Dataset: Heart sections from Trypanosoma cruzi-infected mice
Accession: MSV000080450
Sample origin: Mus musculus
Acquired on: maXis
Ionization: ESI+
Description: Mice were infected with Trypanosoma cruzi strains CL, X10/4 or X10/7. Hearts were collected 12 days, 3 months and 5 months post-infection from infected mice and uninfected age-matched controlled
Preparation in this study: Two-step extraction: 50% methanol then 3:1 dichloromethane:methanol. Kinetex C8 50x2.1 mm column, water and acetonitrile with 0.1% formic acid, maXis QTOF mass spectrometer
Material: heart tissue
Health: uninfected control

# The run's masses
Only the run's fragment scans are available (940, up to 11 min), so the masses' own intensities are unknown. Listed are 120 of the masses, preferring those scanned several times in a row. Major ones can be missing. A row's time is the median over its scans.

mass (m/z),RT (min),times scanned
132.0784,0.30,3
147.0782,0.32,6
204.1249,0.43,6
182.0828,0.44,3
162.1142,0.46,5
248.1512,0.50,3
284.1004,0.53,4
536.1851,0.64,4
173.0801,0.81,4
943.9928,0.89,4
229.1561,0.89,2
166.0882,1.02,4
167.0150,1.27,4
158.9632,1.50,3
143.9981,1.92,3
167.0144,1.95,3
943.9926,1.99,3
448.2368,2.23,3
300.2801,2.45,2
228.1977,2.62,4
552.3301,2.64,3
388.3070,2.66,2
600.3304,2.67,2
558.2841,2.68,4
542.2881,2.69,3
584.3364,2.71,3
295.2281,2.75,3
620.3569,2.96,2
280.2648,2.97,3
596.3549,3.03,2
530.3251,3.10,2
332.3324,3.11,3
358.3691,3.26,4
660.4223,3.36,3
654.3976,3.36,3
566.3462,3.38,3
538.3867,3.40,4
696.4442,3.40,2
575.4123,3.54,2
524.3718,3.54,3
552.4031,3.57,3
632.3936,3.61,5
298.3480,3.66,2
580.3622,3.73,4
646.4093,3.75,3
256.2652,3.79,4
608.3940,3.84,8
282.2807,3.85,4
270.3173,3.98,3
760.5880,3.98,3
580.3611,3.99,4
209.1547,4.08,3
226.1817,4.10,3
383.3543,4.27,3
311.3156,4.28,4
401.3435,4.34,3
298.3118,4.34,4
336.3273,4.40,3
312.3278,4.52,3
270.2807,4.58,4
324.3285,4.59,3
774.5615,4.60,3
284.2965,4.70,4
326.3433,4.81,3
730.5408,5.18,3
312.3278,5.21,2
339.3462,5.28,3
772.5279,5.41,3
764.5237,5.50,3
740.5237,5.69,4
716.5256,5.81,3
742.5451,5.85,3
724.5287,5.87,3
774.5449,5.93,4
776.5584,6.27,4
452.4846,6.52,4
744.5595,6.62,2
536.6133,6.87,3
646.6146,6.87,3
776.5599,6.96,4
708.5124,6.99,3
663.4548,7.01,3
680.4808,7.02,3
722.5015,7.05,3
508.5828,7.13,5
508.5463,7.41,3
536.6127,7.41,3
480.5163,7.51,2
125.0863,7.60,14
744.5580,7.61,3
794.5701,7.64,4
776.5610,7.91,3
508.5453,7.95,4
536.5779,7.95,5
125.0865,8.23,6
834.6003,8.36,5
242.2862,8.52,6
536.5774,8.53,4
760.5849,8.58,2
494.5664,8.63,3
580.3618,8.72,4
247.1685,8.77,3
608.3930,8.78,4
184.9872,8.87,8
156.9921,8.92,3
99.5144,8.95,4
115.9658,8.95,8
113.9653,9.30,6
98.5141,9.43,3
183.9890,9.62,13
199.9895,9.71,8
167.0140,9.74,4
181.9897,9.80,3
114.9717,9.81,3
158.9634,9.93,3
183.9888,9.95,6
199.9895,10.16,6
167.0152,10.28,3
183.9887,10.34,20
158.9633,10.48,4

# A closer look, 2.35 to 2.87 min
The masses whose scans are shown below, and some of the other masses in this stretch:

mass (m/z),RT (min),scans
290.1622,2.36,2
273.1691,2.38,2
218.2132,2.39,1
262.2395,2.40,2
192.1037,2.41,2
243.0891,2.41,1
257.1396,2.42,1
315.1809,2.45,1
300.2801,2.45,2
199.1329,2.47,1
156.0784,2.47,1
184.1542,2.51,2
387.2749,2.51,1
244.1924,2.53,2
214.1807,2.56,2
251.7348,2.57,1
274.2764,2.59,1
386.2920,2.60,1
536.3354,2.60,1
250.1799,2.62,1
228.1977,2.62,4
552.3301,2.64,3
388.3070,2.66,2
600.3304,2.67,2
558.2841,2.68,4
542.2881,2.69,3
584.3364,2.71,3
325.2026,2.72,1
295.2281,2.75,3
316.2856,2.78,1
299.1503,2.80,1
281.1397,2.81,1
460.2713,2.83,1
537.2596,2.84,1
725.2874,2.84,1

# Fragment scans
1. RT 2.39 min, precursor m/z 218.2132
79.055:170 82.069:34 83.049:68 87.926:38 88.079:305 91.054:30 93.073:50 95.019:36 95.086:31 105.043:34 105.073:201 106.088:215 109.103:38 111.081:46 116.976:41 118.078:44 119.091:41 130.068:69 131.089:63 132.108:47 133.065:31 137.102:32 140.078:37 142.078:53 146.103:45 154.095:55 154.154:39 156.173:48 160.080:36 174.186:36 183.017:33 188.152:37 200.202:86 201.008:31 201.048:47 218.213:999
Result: Low-mass fragments fit 174.186 C10H24NO+, 106.088 C4H12NO2+.

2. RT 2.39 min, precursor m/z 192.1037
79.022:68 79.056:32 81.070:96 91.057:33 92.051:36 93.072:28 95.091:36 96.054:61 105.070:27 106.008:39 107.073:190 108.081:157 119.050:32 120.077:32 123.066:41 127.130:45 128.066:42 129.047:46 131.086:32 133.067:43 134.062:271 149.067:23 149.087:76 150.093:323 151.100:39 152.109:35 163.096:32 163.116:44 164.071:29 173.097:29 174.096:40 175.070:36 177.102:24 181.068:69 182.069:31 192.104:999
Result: Best ion formula, uncertain: C11H14NO2+.
Peak formulas, by exact mass:
79.056 = C6H7+
81.070 = C6H9+
92.051 = C6H6N+
93.072 = C7H9+ (C4H5NO2 lost)
105.070 = C8H9+ (C3H5NO2 lost)
108.081 = C7H10N+ (C4H4O2 lost)
119.050 = C8H7O+ (C3H7NO lost)
131.086 = C10H11+ (CH3NO2 lost)
133.067 = C9H9O+ (C2H5NO lost)
134.062 = C8H8NO+ (C3H6O lost)
150.093 = C9H12NO+ (C2H2O lost)
164.071 = C9H10NO2+ (C2H4 lost)
192.104 = C11H14NO2+ (precursor)

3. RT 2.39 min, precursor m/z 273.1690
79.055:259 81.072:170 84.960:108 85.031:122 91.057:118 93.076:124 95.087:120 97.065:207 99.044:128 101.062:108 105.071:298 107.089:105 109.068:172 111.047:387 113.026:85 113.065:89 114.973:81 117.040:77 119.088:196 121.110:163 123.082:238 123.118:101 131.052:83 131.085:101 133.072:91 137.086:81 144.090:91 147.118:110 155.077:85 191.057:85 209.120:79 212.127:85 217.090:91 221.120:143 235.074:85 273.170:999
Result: Low-mass fragments fit 123.118 C9H15+, 95.087 C7H11+, 85.031 C4H5O2+, 81.072 C6H9+, 79.055 C6H7+.

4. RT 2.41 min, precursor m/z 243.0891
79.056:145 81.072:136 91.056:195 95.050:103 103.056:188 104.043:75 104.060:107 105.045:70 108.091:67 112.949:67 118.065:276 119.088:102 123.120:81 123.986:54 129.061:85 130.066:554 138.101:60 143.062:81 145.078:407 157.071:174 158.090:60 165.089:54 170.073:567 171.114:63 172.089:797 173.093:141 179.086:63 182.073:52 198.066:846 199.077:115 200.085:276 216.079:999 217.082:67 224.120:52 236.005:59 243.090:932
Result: [M+H]+ of C12H10N4O2. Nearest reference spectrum lumichrome, [nH]1c(=O)[nH]c(=O)c2nc3cc(C)c(C)cc3nc12; the fit is partial, so an isomer is as likely. Compound class: Organoheterocyclic compounds > Pteridines and derivatives.
Peak formulas, by exact mass:
91.056 = C7H7+
95.050 = C6H7O+
103.056 = C8H7+
118.065 = C8H8N+
130.066 = C9H8N+
143.062 = C9H7N2+
145.078 = C9H9N2+ (C3H2N2O2 lost)
170.073 = C10H8N3+ (C2H3NO2 lost)
172.089 = C10H10N3+ (C2HNO2 lost)
198.066 = C11H8N3O+ (CH3NO lost)
200.085 = C11H10N3O+ (HNCO lost)
216.079 = C11H10N3O2+ (HCN lost)
243.090 = C12H11N4O2+ (precursor)

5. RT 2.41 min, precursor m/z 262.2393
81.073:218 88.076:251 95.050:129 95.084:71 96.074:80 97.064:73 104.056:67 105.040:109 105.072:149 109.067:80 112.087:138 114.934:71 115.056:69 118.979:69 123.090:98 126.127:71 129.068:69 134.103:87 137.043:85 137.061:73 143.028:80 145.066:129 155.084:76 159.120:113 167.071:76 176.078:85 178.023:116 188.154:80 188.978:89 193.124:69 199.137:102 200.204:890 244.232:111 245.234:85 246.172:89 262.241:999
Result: Mass differences fit H2O to 244.232. Low-mass fragments fit 88.076 C4H10NO+. Tentative formulas, best first: C14H32NO3+, score 0.27.

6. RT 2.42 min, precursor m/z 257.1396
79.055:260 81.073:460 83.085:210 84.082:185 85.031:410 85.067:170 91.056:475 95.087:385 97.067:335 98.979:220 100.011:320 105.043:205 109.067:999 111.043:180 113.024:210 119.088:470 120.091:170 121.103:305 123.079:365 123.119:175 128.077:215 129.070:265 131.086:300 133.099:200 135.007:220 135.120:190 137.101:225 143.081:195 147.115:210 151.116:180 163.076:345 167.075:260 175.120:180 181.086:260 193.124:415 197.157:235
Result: Mass differences fit CH2O2 + H2O to 193.124, C6H10O5 to 95.087. Low-mass fragments fit 123.119 C9H15+, 121.103 C9H13+, 109.067 C7H9O+, 97.067 C6H9O+, 95.087 C7H11+, 84.082 C5H10N+, 83.085 C6H11+.

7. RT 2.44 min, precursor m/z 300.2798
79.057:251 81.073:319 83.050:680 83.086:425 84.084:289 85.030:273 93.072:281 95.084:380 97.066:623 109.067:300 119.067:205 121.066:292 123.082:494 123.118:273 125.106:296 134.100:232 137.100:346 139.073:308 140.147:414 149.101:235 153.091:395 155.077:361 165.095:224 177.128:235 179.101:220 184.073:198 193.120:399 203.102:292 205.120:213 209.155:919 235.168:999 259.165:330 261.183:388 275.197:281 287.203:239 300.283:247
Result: Low-mass fragments fit 93.072 C7H9+, 85.030 C4H5O2+, 83.086 C6H11+.

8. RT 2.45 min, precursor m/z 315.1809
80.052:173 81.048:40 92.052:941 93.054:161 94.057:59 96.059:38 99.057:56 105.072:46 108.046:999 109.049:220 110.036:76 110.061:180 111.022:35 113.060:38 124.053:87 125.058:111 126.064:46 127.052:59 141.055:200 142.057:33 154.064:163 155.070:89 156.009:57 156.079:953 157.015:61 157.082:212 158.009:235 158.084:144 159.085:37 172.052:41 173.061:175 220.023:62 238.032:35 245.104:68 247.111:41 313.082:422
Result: Low-mass fragments fit 99.057 C4H7N2O+, 80.052 C5H6N+.

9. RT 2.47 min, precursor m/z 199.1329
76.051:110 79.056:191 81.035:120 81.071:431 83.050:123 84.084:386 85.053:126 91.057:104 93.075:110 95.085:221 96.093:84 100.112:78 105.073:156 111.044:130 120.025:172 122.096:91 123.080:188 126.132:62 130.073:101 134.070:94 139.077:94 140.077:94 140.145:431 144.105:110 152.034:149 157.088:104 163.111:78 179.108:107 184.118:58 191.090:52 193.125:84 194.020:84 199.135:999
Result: Best ion formula, uncertain: C11H19O3+.

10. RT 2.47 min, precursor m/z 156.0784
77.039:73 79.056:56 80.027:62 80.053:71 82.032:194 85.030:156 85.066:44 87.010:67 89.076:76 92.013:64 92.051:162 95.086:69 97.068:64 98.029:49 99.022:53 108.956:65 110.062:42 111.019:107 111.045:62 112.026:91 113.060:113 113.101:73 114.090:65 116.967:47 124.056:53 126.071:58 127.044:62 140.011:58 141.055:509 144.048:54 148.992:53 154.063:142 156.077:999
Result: Ion formula C6H10N3O2+; adduct and structure open. This scan alone may not settle the call.

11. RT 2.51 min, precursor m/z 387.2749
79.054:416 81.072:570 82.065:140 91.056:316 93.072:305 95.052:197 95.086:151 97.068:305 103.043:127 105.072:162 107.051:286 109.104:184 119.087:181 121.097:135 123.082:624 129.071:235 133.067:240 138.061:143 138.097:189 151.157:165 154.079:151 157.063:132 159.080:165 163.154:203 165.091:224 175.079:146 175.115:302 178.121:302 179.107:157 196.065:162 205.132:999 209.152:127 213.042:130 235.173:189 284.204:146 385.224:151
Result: Best ion formula, uncertain: C20H36N4NaO2+. This scan alone may not settle the call.
Peak formulas, by exact mass:
79.054 = C6H7+
81.072 = C6H9+
82.065 = C5H8N+
91.056 = C7H7+
93.072 = C7H9+
95.086 = C7H11+
105.072 = C8H9+
107.051 = C7H7O+
119.087 = C9H11+
121.097 = C4H13N2O2+
123.082 = C8H11O+
129.071 = C10H9+
133.067 = C9H9O+
157.063 = C9H10NaO+
175.115 = C12H15O+
178.121 = C9H17NNaO+
205.132 = C10H18N2NaO+
209.152 = C11H22NaO2+
235.173 = C15H23O2+
284.204 = C19H26NO+

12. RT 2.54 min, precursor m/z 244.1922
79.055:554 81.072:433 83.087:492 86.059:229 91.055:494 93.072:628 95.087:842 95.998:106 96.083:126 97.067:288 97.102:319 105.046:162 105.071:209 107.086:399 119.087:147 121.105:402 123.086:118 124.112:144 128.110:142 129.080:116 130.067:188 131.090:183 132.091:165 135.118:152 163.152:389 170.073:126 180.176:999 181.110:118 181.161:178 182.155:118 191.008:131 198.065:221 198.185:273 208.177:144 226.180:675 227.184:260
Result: C13H26NO3+; most likely C13H25NO3 as [M+H]+. No structure assigned.
Peak formulas, by exact mass:
79.055 = C6H7+
83.087 = C6H11+
86.059 = C4H8NO+
91.055 = C7H7+
93.072 = C7H9+
95.087 = C7H11+
96.083 = C6H10N+
97.067 = C6H9O+
97.102 = C7H13+
105.071 = C8H9+
107.086 = C8H11+
119.087 = C9H11+
124.112 = C8H14N+
128.110 = C7H14NO+
135.118 = C10H15+
180.176 = C12H22N+ (CH2O2 + H2O lost)
181.161 = C12H21O+ (CH5NO2 lost)
182.155 = C11H20NO+ (C2H6O2 lost)
198.185 = C12H24NO+ (CH2O2 lost)
226.180 = C13H24NO2+ (H2O lost)
Ranked candidates for C13H25NO3 [M+H]+:
0.09 12-formamidododecanoic acid, O=CNCCCCCCCCCCCC(=O)O
0.05 13-amino-13-oxotridecanoic acid, NC(=O)CCCCCCCCCCCC(=O)O (in silico)
0.86 not listed

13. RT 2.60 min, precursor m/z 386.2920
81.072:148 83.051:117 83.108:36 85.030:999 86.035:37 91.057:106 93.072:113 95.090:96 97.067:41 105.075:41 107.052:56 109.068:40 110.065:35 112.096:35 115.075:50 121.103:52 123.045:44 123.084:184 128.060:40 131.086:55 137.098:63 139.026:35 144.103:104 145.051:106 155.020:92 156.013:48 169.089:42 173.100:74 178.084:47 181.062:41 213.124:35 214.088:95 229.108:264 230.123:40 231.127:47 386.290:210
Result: Level 3: CAR 14:1;O | C21H39NO5 | [M+H]+. The places of the oxygens and of any double bond are not determined.
Peak formulas, by exact mass:
81.072 = C6H9+
83.051 = C5H7O+
85.030 = C4H5O2+
91.057 = C7H7+
93.072 = C7H9+
97.067 = C6H9O+
107.052 = C7H7O+
115.075 = C6H11O2+
121.103 = C9H13+
123.045 = C7H7O2+
131.086 = C10H11+
137.098 = C9H13O+
144.103 = C7H14NO2+
145.051 = C6H9O4+
169.089 = C9H13O3+
229.108 = C11H17O5+
386.290 = C21H40NO5+ (precursor)

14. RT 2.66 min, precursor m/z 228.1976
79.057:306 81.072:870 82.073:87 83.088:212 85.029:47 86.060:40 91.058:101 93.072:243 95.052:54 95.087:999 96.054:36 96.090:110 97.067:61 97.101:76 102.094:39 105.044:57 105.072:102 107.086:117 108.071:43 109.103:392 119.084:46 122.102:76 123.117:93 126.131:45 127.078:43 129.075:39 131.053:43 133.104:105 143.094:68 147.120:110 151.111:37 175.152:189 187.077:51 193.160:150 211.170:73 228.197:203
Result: Ion formula C13H26NO2+; adduct and structure open.
Peak formulas, by exact mass:
85.029 = C4H5O2+
86.060 = C4H8NO+
93.072 = C7H9+
95.087 = C7H11+
97.067 = C6H9O+
97.101 = C7H13+
105.072 = C8H9+
107.086 = C8H11+
109.103 = C8H13+
123.117 = C9H15+
127.078 = C7H11O2+
147.120 = C11H15+
193.160 = C13H21O+ (H2O + NH3 lost)
211.170 = C13H23O2+ (NH3 lost)
228.197 = C13H26NO2+ (precursor)

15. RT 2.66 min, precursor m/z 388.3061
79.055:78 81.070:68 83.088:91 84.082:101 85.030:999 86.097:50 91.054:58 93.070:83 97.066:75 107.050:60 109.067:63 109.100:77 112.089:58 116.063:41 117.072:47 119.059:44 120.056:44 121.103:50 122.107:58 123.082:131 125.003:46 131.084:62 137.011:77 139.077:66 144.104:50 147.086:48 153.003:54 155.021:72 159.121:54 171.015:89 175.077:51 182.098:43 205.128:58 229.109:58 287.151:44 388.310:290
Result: Lipid: CAR 14:0;O (C21H41NO5, [M+H]+).
Peak formulas, by exact mass:
79.055 = C6H7+
81.070 = C6H9+
84.082 = C5H10N+
85.030 = C4H5O2+
86.097 = C5H12N+
91.054 = C7H7+
93.070 = C7H9+
97.066 = C6H9O+
107.050 = C7H7O+
109.067 = C7H9O+
117.072 = C9H9+
121.103 = C9H13+
123.082 = C8H11O+
139.077 = C8H11O2+
144.104 = C7H14NO2+
175.077 = C11H11O2+
388.310 = C21H42NO5+ (precursor)

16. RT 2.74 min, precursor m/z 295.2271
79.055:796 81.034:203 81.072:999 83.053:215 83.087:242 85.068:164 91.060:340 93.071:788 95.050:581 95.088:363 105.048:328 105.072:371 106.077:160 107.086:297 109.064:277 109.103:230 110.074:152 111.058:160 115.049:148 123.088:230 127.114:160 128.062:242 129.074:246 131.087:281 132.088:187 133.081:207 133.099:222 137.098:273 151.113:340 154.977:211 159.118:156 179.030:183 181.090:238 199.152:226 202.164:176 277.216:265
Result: Ion formula C18H31O3+; adduct and structure open.
Peak formulas, by exact mass:
79.055 = C6H7+
81.034 = C5H5O+
81.072 = C6H9+
83.087 = C6H11+
93.071 = C7H9+
95.050 = C6H7O+
95.088 = C7H11+
105.072 = C8H9+
107.086 = C8H11+
109.064 = C7H9O+
109.103 = C8H13+
127.114 = C8H15O+
131.087 = C10H11+
137.098 = C9H13O+
151.113 = C10H15O+
159.118 = C12H15+
199.152 = C15H19+
277.216 = C18H29O2+ (H2O lost)

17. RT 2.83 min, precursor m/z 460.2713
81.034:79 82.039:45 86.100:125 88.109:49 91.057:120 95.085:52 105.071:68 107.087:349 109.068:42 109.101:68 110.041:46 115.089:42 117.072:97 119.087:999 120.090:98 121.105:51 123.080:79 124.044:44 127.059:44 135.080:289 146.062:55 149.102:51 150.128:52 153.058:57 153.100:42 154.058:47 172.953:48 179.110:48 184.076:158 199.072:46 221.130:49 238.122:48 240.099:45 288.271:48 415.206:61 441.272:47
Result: Ion formula C26H38NO6+; adduct and structure open.
Peak formulas, by exact mass:
81.034 = C5H5O+
95.085 = C7H11+
105.071 = C8H9+
107.087 = C8H11+
109.101 = C8H13+
117.072 = C9H9+
119.087 = C9H11+
123.080 = C8H11O+
135.080 = C9H11O+
146.062 = C9H8NO+
150.128 = C10H16N+
179.110 = C11H15O2+
184.076 = C12H10NO+
288.271 = C20H34N+

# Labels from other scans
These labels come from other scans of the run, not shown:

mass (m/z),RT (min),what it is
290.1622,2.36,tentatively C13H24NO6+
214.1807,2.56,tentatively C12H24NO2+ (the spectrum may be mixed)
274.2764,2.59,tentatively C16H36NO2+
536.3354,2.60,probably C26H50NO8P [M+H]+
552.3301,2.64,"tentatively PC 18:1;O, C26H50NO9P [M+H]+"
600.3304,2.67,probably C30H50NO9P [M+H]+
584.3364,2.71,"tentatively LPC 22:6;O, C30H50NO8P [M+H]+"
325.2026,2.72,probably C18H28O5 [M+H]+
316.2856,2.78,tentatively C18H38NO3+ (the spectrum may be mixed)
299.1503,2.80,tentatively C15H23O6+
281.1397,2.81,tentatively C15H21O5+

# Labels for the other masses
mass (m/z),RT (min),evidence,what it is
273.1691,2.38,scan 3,no label
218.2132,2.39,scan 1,no label
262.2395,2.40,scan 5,no label
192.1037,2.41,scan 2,tentatively C11H14NO2+
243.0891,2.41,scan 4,"tentatively lumichrome or an isomer, C12H10N4O2 [M+H]+"
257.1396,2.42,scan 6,no label
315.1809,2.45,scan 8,no label
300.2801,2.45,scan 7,no label
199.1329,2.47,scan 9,tentatively C11H19O3+
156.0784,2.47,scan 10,probably C6H10N3O2+
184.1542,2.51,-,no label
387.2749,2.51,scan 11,tentatively C20H36N4NaO2+
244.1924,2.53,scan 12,probably C13H25NO3 [M+H]+
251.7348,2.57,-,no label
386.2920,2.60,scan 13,"CAR 14:1;O, C21H39NO5 [M+H]+"
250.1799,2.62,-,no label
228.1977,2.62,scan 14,C13H26NO2+
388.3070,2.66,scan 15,"CAR 14:0;O, C21H41NO5 [M+H]+"
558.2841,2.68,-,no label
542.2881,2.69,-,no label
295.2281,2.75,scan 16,C18H31O3+
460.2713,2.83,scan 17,C26H38NO6+
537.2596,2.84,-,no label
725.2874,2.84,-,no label